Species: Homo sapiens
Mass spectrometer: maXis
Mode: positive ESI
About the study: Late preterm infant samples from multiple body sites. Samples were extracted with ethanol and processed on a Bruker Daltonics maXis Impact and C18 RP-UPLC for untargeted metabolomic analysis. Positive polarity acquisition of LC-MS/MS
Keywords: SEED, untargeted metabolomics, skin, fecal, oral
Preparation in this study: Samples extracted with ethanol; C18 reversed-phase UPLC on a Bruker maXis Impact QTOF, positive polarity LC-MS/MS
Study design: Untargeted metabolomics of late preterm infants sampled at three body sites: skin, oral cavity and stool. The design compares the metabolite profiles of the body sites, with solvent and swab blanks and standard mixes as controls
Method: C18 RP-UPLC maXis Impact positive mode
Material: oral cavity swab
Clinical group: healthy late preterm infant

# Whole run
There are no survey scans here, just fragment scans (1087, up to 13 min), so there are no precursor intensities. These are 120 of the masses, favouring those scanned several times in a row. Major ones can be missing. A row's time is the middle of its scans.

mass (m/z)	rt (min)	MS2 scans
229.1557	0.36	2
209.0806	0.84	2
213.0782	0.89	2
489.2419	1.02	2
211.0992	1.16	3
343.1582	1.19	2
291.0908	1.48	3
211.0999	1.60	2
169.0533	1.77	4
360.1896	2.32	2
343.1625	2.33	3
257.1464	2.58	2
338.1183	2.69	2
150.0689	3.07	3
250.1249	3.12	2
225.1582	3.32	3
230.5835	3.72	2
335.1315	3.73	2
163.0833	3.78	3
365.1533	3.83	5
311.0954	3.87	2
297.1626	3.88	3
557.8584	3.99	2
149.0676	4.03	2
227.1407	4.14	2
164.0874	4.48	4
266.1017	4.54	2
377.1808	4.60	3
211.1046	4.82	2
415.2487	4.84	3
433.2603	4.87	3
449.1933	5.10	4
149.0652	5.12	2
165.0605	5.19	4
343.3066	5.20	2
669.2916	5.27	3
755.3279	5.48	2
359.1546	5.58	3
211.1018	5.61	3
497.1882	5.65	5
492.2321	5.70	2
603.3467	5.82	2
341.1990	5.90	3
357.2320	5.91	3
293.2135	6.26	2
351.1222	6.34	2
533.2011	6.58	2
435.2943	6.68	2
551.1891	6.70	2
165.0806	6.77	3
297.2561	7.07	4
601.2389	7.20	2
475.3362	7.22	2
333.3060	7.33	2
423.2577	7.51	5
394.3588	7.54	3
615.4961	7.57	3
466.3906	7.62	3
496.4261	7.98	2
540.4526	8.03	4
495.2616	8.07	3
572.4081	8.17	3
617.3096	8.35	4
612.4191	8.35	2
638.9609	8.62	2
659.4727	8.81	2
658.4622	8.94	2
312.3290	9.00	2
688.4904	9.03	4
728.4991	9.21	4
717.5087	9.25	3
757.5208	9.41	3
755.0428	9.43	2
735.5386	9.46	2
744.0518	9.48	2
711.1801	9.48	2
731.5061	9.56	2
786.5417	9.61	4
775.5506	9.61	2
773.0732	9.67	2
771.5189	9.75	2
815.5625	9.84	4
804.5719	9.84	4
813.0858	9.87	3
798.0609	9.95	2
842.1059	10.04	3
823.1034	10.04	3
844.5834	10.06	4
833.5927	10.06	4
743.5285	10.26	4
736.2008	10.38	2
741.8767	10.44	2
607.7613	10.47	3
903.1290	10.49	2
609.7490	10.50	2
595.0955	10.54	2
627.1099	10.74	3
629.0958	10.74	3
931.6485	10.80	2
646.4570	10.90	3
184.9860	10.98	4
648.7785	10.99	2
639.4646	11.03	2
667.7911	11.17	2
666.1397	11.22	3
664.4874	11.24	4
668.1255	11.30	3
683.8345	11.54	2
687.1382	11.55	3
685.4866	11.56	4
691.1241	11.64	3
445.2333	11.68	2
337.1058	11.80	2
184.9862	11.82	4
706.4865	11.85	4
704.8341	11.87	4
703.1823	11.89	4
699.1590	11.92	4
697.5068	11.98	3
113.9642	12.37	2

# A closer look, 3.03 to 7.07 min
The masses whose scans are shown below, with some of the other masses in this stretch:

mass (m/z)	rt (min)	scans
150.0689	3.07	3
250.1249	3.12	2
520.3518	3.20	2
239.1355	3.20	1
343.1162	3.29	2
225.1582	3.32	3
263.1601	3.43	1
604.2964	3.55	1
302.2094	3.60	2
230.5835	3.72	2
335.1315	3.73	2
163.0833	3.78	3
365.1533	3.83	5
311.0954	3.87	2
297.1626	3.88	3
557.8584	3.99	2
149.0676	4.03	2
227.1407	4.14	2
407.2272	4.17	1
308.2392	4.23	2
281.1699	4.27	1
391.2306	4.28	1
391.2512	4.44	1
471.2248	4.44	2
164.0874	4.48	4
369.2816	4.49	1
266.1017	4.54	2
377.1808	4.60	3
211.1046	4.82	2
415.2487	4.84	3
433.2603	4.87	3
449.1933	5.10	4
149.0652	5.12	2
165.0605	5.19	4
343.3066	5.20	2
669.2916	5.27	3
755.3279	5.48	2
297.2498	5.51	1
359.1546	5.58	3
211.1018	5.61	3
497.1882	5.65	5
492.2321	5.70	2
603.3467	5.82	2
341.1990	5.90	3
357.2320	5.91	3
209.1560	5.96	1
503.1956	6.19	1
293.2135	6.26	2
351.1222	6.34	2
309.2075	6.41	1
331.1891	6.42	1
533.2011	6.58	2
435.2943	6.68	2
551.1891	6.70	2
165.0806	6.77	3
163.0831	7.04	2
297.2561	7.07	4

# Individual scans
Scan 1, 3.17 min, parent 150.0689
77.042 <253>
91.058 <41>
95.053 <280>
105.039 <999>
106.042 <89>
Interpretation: Ranked ion formulas (unconfirmed): C4H12N3OS+ 0.36. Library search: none.

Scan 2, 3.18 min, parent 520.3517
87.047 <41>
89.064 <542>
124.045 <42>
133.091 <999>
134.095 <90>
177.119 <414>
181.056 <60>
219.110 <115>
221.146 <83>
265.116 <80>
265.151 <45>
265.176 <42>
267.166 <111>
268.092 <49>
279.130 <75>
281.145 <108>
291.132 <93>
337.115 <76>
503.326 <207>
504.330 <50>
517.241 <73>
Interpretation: Best ion formula, uncertain: C26H50NO9+. This spectrum alone may not be enough to confirm it. Much of the strong signal is not assigned to this ion.

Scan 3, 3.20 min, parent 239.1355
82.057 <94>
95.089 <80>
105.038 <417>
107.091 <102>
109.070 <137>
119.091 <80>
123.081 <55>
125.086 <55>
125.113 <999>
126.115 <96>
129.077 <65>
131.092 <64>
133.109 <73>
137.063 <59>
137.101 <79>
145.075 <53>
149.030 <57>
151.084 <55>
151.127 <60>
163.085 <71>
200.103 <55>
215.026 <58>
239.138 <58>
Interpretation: Best ion formula, uncertain: C10H20N2NaO3+. This ion alone may not settle the call.

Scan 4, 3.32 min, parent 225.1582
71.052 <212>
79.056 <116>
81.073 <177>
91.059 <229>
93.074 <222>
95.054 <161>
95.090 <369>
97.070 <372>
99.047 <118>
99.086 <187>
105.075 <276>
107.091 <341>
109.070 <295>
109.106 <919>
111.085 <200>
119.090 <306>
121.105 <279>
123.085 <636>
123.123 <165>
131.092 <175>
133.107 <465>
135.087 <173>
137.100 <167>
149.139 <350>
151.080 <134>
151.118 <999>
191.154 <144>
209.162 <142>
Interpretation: Low-mass fragments fit 149.139 C5H17N4O+. Formula: undetermined. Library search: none.

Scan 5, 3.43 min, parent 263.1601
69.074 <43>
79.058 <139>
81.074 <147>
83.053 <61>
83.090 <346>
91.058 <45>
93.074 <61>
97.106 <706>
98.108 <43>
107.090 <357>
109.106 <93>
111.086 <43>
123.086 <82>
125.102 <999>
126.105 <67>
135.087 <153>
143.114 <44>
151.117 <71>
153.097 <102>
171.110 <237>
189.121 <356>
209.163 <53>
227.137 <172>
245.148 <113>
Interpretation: Precursor loses H2O to 245.148, 2 H2O to 227.137. Formula: undetermined. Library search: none.

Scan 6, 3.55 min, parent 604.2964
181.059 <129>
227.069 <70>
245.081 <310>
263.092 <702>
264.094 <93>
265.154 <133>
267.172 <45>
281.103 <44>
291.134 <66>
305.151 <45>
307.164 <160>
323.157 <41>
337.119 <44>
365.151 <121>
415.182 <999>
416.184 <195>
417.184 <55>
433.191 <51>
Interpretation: Best ion formula, uncertain: C26H46N5O9S+. This ion alone may not settle the call.

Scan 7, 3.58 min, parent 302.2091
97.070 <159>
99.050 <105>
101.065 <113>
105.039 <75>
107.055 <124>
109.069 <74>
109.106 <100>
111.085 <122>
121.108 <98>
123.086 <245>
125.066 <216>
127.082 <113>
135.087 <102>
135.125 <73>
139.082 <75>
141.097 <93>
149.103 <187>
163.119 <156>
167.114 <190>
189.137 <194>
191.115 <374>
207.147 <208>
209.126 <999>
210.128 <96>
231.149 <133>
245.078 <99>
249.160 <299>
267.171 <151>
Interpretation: Precursor loses H2O + NH3 to 267.171. Formula: undetermined. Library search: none.

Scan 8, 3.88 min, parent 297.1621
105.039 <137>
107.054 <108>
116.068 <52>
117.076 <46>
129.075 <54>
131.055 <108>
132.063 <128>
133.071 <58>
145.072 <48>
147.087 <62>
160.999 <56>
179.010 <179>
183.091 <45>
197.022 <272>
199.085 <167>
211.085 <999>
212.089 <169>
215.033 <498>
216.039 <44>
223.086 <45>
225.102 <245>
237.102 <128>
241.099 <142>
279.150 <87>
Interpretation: Best ion formula, uncertain: C18H21N2O2+. A better scan would help confirm this.
Annotated peaks:
- 183.091 C12H11N2+
- 199.085 C12H11N2O+
- 211.085 C13H11N2O+
- 223.086 C14H11N2O+
- 225.102 C14H13N2O+
- 237.102 C15H13N2O+
- 241.099 C14H13N2O2+
- 279.150 C18H19N2O+

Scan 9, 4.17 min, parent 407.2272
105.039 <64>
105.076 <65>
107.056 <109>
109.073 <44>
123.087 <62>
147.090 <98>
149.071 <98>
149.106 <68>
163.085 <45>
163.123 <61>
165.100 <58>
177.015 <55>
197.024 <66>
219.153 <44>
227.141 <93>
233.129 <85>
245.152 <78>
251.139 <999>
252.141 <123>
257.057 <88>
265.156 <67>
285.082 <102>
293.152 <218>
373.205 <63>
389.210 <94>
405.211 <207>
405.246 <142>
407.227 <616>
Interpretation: Ion C18H32N4NaO5+, likely [M+Na]+ of C18H32N4O5; structure open. Class: Carboxylic acids and derivatives. This ion alone may not settle the call.
Annotated peaks:
- 149.071 C8H9N2O+
- 163.123 C10H15N2+
- 177.015 C7H6NaO4+
- 293.152 C15H21N2O4+
- 407.227 C18H32N4NaO5+ (precursor)

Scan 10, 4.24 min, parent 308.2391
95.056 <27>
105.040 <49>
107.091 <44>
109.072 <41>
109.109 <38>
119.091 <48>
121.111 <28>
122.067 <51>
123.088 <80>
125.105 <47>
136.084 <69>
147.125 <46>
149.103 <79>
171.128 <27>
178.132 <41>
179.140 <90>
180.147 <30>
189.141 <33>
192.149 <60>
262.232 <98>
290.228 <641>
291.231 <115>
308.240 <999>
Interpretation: Precursor loses H2O to 290.228, CH2O2 to 262.232. Low-mass fragments fit 147.125 C5H15N4O+. Formula: undetermined. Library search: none.

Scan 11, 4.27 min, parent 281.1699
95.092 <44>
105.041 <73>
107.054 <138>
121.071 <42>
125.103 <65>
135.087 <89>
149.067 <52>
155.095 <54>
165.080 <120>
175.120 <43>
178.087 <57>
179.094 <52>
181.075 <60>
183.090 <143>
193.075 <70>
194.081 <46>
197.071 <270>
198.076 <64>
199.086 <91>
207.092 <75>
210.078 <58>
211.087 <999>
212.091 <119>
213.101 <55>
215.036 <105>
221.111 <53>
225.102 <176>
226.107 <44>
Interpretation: Ranked ion formulas (unconfirmed): C11H25N2O6+ 0.12; C16H26O2P+ 0.12. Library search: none.

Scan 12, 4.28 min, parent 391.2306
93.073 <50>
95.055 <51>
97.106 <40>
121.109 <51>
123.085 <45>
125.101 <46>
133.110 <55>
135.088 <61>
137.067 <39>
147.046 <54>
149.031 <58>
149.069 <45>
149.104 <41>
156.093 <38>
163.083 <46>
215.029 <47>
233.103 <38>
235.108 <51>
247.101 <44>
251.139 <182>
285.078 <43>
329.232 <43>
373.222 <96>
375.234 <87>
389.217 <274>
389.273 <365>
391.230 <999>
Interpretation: Best ion formula, uncertain: C19H35O8+. A better scan would help confirm this.

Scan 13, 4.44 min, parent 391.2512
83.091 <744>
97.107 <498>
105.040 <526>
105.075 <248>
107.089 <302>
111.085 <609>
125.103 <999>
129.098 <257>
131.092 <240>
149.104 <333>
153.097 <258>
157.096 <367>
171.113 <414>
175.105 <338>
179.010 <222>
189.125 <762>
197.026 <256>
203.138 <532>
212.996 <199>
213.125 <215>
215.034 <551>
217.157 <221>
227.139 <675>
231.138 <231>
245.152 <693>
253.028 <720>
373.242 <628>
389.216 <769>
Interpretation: Precursor loses H2O to 373.242. Formula: undetermined. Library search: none.

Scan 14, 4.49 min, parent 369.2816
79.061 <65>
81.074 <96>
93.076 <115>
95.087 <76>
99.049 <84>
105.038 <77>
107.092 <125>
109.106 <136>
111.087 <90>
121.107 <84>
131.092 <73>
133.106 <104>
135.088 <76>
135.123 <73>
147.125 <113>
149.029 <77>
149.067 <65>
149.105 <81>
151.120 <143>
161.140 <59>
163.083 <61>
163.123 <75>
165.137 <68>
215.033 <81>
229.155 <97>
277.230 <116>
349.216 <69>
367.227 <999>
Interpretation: Low-mass fragments fit 161.140 C6H17N4O+, 147.125 C5H15N4O+, 95.087 C7H11+. Formula: undetermined. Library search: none.

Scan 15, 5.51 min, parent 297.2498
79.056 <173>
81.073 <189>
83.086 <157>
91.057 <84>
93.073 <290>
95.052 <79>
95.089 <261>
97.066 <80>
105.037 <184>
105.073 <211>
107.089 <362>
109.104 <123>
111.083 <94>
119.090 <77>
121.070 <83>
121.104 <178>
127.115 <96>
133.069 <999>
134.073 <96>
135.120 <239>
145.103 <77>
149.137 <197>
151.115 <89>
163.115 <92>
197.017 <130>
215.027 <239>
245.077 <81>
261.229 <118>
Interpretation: Precursor loses 2 H2O to 261.229. Low-mass fragments fit 83.086 C6H11+, 79.056 C6H7+. Formula: undetermined. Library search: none.

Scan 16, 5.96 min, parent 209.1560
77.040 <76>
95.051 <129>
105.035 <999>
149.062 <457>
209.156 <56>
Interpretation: The ion is C13H21O2+.
Annotated peaks:
- 77.040 C6H5+
- 95.051 C6H7O+
- 105.035 C7H5O+
- 209.156 C13H21O2+ (precursor)

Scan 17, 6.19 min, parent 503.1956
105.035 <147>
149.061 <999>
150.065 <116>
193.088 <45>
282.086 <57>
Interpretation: Ion C26H31O10+, likely [M+H]+ of C26H30O10; structure open. Class: Benzene and substituted derivatives.
Ranked candidates for C26H30O10 [M+H]+:
- 0.22 O=C(CCC(=O)OCCOCCOC(=O)c1ccccc1)OCCOCCOC(=O)c1ccccc1 (in silico)
- 0.78 something else
Annotated peaks:
- 105.035 C7H5O+
- 149.061 C9H9O2+
- 193.088 C11H13O3+

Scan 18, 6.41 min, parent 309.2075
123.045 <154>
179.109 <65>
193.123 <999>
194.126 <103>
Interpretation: The ion is C18H29O4+.
Annotated peaks:
- 123.045 C7H7O2+
- 179.109 C11H15O2+
- 193.123 C12H17O2+

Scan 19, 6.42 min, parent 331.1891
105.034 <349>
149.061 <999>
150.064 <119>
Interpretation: [M+Na]+ of C18H28O4; best candidate, uncertain: 2-(2-heptoxyethoxy)ethyl benzoate, CCCCCCCOCCOCCOC(=O)c1ccccc1.
Ranked candidates for C18H28O4 [M+Na]+:
- 0.58 2-(2-heptoxyethoxy)ethyl benzoate, CCCCCCCOCCOCCOC(=O)c1ccccc1
- 0.42 something else
Annotated peaks:
- 105.034 C7H5O+
- 149.061 C9H9O2+

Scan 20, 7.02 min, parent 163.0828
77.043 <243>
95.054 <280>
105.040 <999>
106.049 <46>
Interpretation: Ranked ion formulas (unconfirmed): C4H11N4O3+ 0.12. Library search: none.

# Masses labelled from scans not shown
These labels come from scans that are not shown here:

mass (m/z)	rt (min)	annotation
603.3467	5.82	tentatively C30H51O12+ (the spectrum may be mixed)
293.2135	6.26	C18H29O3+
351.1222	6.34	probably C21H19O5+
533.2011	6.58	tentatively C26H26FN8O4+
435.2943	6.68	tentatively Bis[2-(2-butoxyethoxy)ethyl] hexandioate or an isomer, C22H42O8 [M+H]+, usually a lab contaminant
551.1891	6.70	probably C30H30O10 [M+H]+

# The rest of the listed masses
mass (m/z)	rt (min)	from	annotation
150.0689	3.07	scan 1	not assigned
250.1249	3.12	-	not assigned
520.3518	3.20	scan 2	tentatively C26H50NO9+ (the spectrum may be mixed), in a PEG-type series, so probably a contaminant
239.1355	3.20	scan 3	tentatively C10H20N2NaO3+
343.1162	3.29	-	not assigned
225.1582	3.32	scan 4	not assigned
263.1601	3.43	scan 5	not assigned
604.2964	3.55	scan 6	tentatively C26H46N5O9S+
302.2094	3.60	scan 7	not assigned
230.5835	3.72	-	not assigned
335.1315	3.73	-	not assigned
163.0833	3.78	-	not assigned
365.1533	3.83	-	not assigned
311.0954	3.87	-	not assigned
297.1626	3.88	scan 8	tentatively C18H21N2O2+
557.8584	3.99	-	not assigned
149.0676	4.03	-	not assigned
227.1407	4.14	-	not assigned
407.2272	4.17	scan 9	probably C18H32N4O5 [M+Na]+
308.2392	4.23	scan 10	not assigned
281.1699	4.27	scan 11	not assigned
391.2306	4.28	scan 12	tentatively C19H35O8+
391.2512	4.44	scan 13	not assigned
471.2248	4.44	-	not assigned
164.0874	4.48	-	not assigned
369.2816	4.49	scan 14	not assigned
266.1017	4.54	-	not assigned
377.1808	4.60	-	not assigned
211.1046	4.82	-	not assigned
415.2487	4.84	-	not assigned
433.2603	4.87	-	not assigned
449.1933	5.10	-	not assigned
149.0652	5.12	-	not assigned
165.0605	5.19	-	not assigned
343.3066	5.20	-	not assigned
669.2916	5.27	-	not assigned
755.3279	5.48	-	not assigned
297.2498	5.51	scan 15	not assigned
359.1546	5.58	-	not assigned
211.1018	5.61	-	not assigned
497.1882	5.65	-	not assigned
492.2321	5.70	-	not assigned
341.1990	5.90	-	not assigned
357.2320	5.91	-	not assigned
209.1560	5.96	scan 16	C13H21O2+
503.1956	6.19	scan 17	probably C26H30O10 [M+H]+
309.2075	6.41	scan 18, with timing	probably [M+H]+ of the molecule that gives 331.1891 (tentatively 2-(2-heptoxyethoxy)ethyl benzoate), usually a lab contaminant
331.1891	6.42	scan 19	tentatively 2-(2-heptoxyethoxy)ethyl benzoate, C18H28O4 [M+Na]+, usually a lab contaminant
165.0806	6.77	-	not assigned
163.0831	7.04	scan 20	not assigned
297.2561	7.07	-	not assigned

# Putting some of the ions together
- At 6.42 min, 2 masses probably come from one molecule, tentatively 2-(2-heptoxyethoxy)ethyl benzoate (C18H28O4), usually a lab contaminant: 331.1891 [M+Na]+ and 309.2075 [M+H]+.